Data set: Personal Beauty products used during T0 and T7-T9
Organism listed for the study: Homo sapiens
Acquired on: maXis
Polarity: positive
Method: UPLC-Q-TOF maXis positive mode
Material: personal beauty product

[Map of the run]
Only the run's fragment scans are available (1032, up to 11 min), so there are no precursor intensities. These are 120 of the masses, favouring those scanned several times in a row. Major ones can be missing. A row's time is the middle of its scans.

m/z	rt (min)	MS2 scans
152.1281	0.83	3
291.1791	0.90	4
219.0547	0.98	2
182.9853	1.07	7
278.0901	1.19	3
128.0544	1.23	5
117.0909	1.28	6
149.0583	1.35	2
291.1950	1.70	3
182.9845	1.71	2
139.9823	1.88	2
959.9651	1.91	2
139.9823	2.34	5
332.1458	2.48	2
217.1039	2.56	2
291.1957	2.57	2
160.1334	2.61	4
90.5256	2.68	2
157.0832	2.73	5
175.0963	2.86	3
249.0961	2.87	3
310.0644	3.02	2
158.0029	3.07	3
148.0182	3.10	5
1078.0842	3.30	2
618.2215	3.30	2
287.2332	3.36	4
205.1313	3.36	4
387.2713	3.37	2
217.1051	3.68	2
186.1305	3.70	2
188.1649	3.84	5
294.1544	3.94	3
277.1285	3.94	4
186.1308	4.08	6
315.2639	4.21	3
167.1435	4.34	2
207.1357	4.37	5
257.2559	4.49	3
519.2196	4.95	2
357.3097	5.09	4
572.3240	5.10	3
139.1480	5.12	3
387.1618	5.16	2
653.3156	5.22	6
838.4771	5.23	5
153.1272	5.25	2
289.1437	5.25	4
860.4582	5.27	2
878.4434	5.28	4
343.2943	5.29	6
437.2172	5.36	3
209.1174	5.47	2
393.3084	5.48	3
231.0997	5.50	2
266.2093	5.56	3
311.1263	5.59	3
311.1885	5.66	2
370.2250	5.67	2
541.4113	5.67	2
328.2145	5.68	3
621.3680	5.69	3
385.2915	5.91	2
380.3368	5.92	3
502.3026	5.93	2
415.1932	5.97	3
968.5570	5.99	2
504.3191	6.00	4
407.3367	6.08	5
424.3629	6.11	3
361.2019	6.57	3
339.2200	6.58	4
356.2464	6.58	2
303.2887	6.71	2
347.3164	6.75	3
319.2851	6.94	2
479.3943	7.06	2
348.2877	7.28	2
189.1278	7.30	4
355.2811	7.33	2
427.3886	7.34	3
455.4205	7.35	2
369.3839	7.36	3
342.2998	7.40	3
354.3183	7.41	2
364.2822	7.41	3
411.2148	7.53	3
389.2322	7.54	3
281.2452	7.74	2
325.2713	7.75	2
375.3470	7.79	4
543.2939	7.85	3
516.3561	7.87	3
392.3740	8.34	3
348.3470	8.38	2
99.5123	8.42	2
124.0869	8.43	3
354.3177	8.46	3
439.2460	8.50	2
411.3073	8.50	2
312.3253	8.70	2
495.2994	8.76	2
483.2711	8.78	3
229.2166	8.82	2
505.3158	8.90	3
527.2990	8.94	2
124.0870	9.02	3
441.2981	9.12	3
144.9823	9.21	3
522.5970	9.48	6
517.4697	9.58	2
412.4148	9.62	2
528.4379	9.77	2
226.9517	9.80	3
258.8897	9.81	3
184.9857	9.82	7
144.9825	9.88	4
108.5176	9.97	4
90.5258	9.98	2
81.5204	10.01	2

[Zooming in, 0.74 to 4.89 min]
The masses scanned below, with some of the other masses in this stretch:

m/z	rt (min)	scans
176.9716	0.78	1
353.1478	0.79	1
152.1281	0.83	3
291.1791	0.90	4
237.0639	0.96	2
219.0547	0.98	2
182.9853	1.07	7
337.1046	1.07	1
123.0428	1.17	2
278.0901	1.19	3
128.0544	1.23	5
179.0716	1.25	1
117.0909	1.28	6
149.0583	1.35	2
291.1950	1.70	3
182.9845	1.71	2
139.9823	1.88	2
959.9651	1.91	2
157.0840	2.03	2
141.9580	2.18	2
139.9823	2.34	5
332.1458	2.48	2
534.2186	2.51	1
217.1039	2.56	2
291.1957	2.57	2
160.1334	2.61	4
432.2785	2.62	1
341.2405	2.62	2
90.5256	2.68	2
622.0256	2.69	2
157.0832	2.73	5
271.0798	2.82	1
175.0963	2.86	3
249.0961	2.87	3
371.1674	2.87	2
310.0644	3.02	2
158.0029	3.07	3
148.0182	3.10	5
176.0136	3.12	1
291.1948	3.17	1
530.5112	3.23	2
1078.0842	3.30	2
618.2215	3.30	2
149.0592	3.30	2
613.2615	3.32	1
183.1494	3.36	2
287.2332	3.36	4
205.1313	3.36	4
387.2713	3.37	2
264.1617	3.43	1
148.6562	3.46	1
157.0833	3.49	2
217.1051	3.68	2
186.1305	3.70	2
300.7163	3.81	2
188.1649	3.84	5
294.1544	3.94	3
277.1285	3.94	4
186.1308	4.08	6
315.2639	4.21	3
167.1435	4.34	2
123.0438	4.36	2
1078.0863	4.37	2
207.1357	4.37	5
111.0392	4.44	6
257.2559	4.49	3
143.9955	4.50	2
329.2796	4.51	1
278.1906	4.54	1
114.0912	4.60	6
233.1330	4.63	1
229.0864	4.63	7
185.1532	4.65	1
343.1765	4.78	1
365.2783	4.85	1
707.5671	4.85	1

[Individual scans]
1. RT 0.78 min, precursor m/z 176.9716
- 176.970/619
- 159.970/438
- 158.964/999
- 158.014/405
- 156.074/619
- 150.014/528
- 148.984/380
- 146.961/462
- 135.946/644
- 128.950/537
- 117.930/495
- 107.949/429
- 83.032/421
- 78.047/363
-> Ion formula probably CH7O6P2+. Some main peaks are unassigned, so the spectrum may be mixed.

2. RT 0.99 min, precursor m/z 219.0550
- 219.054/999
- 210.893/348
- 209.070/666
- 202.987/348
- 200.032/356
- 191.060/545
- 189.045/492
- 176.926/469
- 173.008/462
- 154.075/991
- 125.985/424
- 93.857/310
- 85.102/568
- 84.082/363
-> Neutral losses: CO to 191.060, CH2O to 189.045. Low-mass fragments fit 84.082 C5H10N+. Possible markers: 84.082 (lysine or pipecolate immonium). No confident formula. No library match.

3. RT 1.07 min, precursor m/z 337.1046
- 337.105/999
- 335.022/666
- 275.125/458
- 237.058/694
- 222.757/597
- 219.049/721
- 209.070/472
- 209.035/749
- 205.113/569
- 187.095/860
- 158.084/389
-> Ion formula probably C18H18NaO5+. Another ion of the same compound would help confirm this. Some main peaks are unassigned, so the spectrum may be mixed.

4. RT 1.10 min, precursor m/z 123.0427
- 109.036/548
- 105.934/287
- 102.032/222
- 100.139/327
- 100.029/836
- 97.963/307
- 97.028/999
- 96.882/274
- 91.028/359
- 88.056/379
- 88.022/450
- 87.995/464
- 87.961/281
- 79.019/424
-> Low-mass fragments fit 79.019 C5H3O+. No confident formula. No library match.

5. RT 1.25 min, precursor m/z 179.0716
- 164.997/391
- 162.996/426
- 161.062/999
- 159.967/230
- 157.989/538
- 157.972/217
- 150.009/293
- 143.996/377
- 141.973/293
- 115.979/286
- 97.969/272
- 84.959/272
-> Ion formula probably C10H11O3+. A better scan would help confirm this. Some main peaks are unassigned, so the spectrum may be mixed.

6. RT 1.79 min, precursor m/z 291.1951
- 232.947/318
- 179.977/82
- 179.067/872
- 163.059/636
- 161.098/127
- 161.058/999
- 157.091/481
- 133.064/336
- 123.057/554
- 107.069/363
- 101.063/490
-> Composition C18H27O3+; not identified further. Some main peaks are unassigned, so the spectrum may be mixed.

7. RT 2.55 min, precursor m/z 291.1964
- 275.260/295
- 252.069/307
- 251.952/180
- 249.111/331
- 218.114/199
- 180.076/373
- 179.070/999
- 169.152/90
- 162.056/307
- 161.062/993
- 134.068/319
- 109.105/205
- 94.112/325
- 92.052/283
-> [M+H]+ of C18H26O3; best candidate, uncertain: Octinoxate, CCCCC(CC)COC(=O)C=Cc1ccc(OC)cc1. Some main peaks are unassigned, so the spectrum may be mixed.

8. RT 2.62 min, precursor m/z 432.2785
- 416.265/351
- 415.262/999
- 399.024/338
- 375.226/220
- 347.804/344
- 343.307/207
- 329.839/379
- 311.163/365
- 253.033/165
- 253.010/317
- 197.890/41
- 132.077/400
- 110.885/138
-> Composition C18H42NO10+; not identified further. A better scan would help confirm this. Some main peaks are unassigned, so the spectrum may be mixed.

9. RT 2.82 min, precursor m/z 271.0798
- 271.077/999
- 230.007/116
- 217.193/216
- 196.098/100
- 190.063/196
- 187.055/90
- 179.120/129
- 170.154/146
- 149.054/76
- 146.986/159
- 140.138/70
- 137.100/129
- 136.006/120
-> Ion formula probably C10H16NaO7+. Another ion of the same compound would help confirm this.

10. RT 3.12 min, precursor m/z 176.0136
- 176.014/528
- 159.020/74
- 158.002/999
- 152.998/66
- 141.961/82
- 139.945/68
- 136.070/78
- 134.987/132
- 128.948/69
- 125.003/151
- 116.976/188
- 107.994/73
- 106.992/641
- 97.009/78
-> Neutral losses: H2O to 158.002. Tentative formulas, best first: C4H6N3O3S+, score 0.09. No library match.

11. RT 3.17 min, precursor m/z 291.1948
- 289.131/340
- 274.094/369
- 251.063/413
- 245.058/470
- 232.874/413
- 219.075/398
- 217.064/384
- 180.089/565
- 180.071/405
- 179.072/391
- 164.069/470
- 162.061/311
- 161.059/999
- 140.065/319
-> Ion formula probably C18H27O3+. Some main peaks are unassigned, so the spectrum may be mixed.

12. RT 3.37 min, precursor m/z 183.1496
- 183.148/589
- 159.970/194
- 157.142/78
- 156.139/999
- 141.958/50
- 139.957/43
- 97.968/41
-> Likely formula C10H18N2O ([M+H]+, ion C10H19N2O+).
Possible structures for C10H18N2O [M+H]+ (probability):
0.04 2-methyl-2-(oxolan-2-ylmethylamino)butanenitrile, CCC(C)(C#N)NCC1CCCO1
0.03 2-(oxolan-2-ylmethylamino)pentanenitrile, CCCC(C#N)NCC1CCCO1
0.03 CN(CC1CCCO1)C(C)(C)C#N
0.90 not listed
Assigned peaks:
156.139 C9H18NO+
183.148 C10H19N2O+ (precursor)

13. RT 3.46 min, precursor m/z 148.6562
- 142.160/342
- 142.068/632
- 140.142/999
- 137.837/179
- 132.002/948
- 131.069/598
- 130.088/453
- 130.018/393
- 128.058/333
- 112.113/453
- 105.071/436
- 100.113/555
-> No confident formula. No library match.

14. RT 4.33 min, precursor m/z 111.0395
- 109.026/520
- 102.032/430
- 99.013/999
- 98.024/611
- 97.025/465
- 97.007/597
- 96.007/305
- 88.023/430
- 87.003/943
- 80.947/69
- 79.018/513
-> No confident formula. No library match.

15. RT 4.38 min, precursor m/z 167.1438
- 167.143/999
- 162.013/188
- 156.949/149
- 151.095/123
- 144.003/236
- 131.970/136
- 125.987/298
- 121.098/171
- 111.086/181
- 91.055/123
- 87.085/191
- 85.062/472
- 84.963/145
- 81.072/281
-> Composition C11H19O+; not identified further. A better scan would help confirm this. Some main peaks are unassigned, so the spectrum may be mixed.

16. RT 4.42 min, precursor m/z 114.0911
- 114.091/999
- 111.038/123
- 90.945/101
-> Composition C6H12NO+; not identified further. A better scan would help confirm this.

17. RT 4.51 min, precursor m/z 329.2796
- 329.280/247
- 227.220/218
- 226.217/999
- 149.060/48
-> Composition C18H37N2O3+; not identified further. A better scan would help confirm this.
Possible structures (probability):
0.23 carboxymethyl-[2-(dodecanoylamino)ethyl]-dimethylazanium, CCCCCCCCCCCC(=O)NCC[N+](C)(C)CC(=O)[O-] as [M+H]+
0.07 carboxymethyl-dimethyl-[3-(undecanoylamino)propyl]azanium, CCCCCCCCCCC(=O)NCCC[N+](C)(C)CC(=O)O as [M]+
0.70 not listed
Assigned peaks:
149.060 C9H9O2+
226.217 C14H28NO+
329.280 C18H37N2O3+ (precursor)

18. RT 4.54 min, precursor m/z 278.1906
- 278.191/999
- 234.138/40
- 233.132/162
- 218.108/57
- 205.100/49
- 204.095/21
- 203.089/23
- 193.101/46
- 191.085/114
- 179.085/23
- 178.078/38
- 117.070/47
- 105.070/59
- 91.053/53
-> Composition C20H24N+; not identified further.
Assigned peaks:
91.053 C7H7+
105.070 C8H9+
117.070 C9H9+
179.085 C14H11+
191.085 C15H11+
193.101 C15H13+
205.100 C16H13+
233.132 C18H17+
278.191 C20H24N+ (precursor)

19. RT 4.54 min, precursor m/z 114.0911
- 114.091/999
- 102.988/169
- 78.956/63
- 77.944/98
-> Ion formula probably C6H12NO+.

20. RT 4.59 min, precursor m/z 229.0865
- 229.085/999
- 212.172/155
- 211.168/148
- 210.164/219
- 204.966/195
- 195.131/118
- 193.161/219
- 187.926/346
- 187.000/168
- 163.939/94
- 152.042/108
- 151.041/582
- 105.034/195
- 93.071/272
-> Likely formula C14H12O3 ([M+H]+, ion C14H13O3+). Some main peaks are unassigned, so the spectrum may be mixed.

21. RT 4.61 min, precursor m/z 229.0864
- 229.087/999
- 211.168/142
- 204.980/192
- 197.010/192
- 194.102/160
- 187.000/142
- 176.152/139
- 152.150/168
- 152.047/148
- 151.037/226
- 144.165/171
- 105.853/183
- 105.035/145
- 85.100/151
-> Ion formula probably C14H13O3+. A better scan would help confirm this. Some main peaks are unassigned, so the spectrum may be mixed.

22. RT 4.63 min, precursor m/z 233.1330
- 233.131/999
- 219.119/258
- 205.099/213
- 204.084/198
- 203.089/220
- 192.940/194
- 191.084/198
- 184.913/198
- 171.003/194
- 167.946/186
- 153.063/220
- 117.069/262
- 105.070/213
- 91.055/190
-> Ion formula probably C18H17+. The call may need more than this one scan. Some main peaks are unassigned, so the spectrum may be mixed.

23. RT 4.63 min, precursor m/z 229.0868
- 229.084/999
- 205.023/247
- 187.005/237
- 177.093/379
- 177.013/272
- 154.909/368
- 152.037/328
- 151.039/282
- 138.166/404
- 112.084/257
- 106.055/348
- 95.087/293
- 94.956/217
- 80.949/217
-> Ion formula probably C14H13O3+. A better scan would help confirm this. Some main peaks are unassigned, so the spectrum may be mixed.

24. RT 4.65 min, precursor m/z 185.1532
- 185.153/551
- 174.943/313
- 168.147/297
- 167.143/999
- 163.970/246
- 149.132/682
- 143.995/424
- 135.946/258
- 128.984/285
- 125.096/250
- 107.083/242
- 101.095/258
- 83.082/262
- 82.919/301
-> Composition C11H21O2+; not identified further. Some main peaks are unassigned, so the spectrum may be mixed.

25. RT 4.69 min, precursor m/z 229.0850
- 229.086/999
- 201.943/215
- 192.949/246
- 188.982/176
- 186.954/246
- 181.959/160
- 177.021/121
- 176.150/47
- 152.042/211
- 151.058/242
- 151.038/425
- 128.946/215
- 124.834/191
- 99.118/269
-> Ion formula probably C14H13O3+. A better scan would help confirm this. Some main peaks are unassigned, so the spectrum may be mixed.

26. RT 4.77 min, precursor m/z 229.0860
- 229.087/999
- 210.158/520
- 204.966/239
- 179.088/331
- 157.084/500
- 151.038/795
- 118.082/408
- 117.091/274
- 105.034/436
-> Likely formula C14H12O3 ([M+H]+, ion C14H13O3+).

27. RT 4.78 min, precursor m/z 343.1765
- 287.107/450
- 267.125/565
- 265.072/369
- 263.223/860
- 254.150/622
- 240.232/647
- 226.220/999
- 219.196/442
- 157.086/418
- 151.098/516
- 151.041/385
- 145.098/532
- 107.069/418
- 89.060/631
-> Low-mass fragments fit 107.069 C4H11O3+, 89.060 C4H9O2+. Possible markers: 89.060 (polyethylene glycol unit). No confident formula. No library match.

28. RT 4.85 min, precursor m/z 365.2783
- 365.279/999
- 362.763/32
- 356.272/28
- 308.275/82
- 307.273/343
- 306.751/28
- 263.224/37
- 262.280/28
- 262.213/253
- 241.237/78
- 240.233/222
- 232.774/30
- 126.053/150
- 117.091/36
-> [M+Na]+ of C19H38N2O3; probably Lauramidopropyl betaine, CCCCCCCCCCCC(=O)NCCC[N+](C)(C)CC(=O)[O-] or a near isomer.
Assigned peaks:
117.091 C6H13O2+
126.053 C4H9NNaO2+
240.233 C15H30NO+
262.213 C15H29NNaO+
365.279 C19H38N2NaO3+ (precursor)

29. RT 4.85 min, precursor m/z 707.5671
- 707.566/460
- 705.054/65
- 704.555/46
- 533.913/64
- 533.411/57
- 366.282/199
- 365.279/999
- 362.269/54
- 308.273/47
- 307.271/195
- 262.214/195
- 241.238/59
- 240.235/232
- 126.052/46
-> Comes out with scan 28, and the two masses fit one molecule, C19H38N2O3, as [M+Na]+ there and [2M+Na]+ here. The ion is then C38H76N4NaO6+.
Assigned peaks:
126.052 C4H9NNaO2+

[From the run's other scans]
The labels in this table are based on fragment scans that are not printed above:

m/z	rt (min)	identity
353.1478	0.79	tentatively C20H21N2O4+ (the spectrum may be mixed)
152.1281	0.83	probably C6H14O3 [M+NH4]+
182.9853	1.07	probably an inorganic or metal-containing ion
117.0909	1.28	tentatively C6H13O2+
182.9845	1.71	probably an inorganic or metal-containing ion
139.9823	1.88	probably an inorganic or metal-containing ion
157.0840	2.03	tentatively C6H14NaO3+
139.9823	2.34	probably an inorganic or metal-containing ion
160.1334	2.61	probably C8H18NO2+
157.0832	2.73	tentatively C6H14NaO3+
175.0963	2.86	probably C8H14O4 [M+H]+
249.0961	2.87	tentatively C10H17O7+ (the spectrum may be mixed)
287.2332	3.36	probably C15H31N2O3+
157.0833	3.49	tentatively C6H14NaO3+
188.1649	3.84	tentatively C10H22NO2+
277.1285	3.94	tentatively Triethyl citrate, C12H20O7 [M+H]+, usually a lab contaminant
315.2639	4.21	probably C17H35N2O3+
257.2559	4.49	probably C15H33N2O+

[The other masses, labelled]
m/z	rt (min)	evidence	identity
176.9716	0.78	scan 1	tentatively CH7O6P2+ (the spectrum may be mixed)
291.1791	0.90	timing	probably [2M+Na]+ of the molecule that gives 152.1281 (C6H14O3)
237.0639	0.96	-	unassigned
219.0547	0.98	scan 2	unassigned
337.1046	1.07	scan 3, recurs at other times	tentatively C18H18NaO5+ (the spectrum may be mixed) (perhaps background, or a peak's tail)
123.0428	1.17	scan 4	unassigned
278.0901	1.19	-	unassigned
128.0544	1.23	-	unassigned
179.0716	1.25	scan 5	tentatively C10H11O3+ (the spectrum may be mixed)
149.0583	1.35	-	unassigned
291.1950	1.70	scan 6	probably C18H27O3+ (the spectrum may be mixed)
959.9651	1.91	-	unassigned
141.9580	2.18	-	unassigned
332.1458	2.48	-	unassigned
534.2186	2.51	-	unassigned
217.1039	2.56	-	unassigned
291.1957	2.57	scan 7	tentatively Octinoxate, C18H26O3 [M+H]+ (the spectrum may be mixed), usually a lab contaminant
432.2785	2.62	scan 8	probably C18H42NO10+ (the spectrum may be mixed)
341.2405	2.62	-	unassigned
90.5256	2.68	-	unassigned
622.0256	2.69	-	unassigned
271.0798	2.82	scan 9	tentatively C10H16NaO7+
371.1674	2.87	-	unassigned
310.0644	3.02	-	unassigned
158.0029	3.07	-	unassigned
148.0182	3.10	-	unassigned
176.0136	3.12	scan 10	unassigned
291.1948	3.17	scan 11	tentatively C18H27O3+ (the spectrum may be mixed)
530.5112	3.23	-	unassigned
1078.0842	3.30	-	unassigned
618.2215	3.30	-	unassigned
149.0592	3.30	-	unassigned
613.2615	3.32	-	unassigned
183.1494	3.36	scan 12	probably C10H18N2O [M+H]+
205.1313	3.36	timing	probably [M+Na]+ of the molecule that gives 183.1494 (C10H18N2O)
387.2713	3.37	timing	probably [2M+Na]+ of the molecule that gives 183.1494 (C10H18N2O)
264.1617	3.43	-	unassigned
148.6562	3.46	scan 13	unassigned
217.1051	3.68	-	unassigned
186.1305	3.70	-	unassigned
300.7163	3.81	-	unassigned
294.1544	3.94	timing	probably [M+NH4]+ of the molecule that gives 277.1285 (tentatively Triethyl citrate), usually a lab contaminant
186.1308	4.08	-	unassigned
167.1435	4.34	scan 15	probably C11H19O+ (the spectrum may be mixed)
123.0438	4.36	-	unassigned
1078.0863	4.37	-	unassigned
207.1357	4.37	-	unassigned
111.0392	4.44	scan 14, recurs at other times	unassigned (perhaps background, or a peak's tail)
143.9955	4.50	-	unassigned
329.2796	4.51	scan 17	probably C18H37N2O3+
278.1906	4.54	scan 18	C20H24N+
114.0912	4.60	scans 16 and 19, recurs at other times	probably C6H12NO+ (perhaps background, or a peak's tail)
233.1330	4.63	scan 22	tentatively C18H17+ (the spectrum may be mixed)
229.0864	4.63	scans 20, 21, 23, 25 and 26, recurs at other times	probably C14H12O3 [M+H]+ (the spectrum may be mixed) (perhaps background, or a peak's tail)
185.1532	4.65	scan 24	probably C11H21O2+ (the spectrum may be mixed)
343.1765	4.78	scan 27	unassigned
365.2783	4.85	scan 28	likely Lauramidopropyl betaine or an isomer, C19H38N2O3 [M+Na]+, usually a lab contaminant
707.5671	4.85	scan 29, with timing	probably [2M+Na]+ of the molecule that gives 365.2783 (likely Lauramidopropyl betaine or an isomer), usually a lab contaminant

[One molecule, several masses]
- At 0.83 min, 2 masses probably come from one molecule, C6H14O3: 152.1281 [M+NH4]+ and 291.1791 [2M+Na]+.
- At 3.36 min, 3 masses probably come from one molecule, C10H18N2O: 183.1494 [M+H]+, 205.1313 [M+Na]+ and 387.2713 [2M+Na]+.
- At 3.94 min, 2 masses probably come from one molecule, tentatively Triethyl citrate (C12H20O7), usually a lab contaminant: 277.1285 [M+H]+ and 294.1544 [M+NH4]+.
- At 4.85 min, 2 masses probably come from one molecule, likely Lauramidopropyl betaine or an isomer (C19H38N2O3), usually a lab contaminant: 365.2783 [M+Na]+ and 707.5671 [2M+Na]+.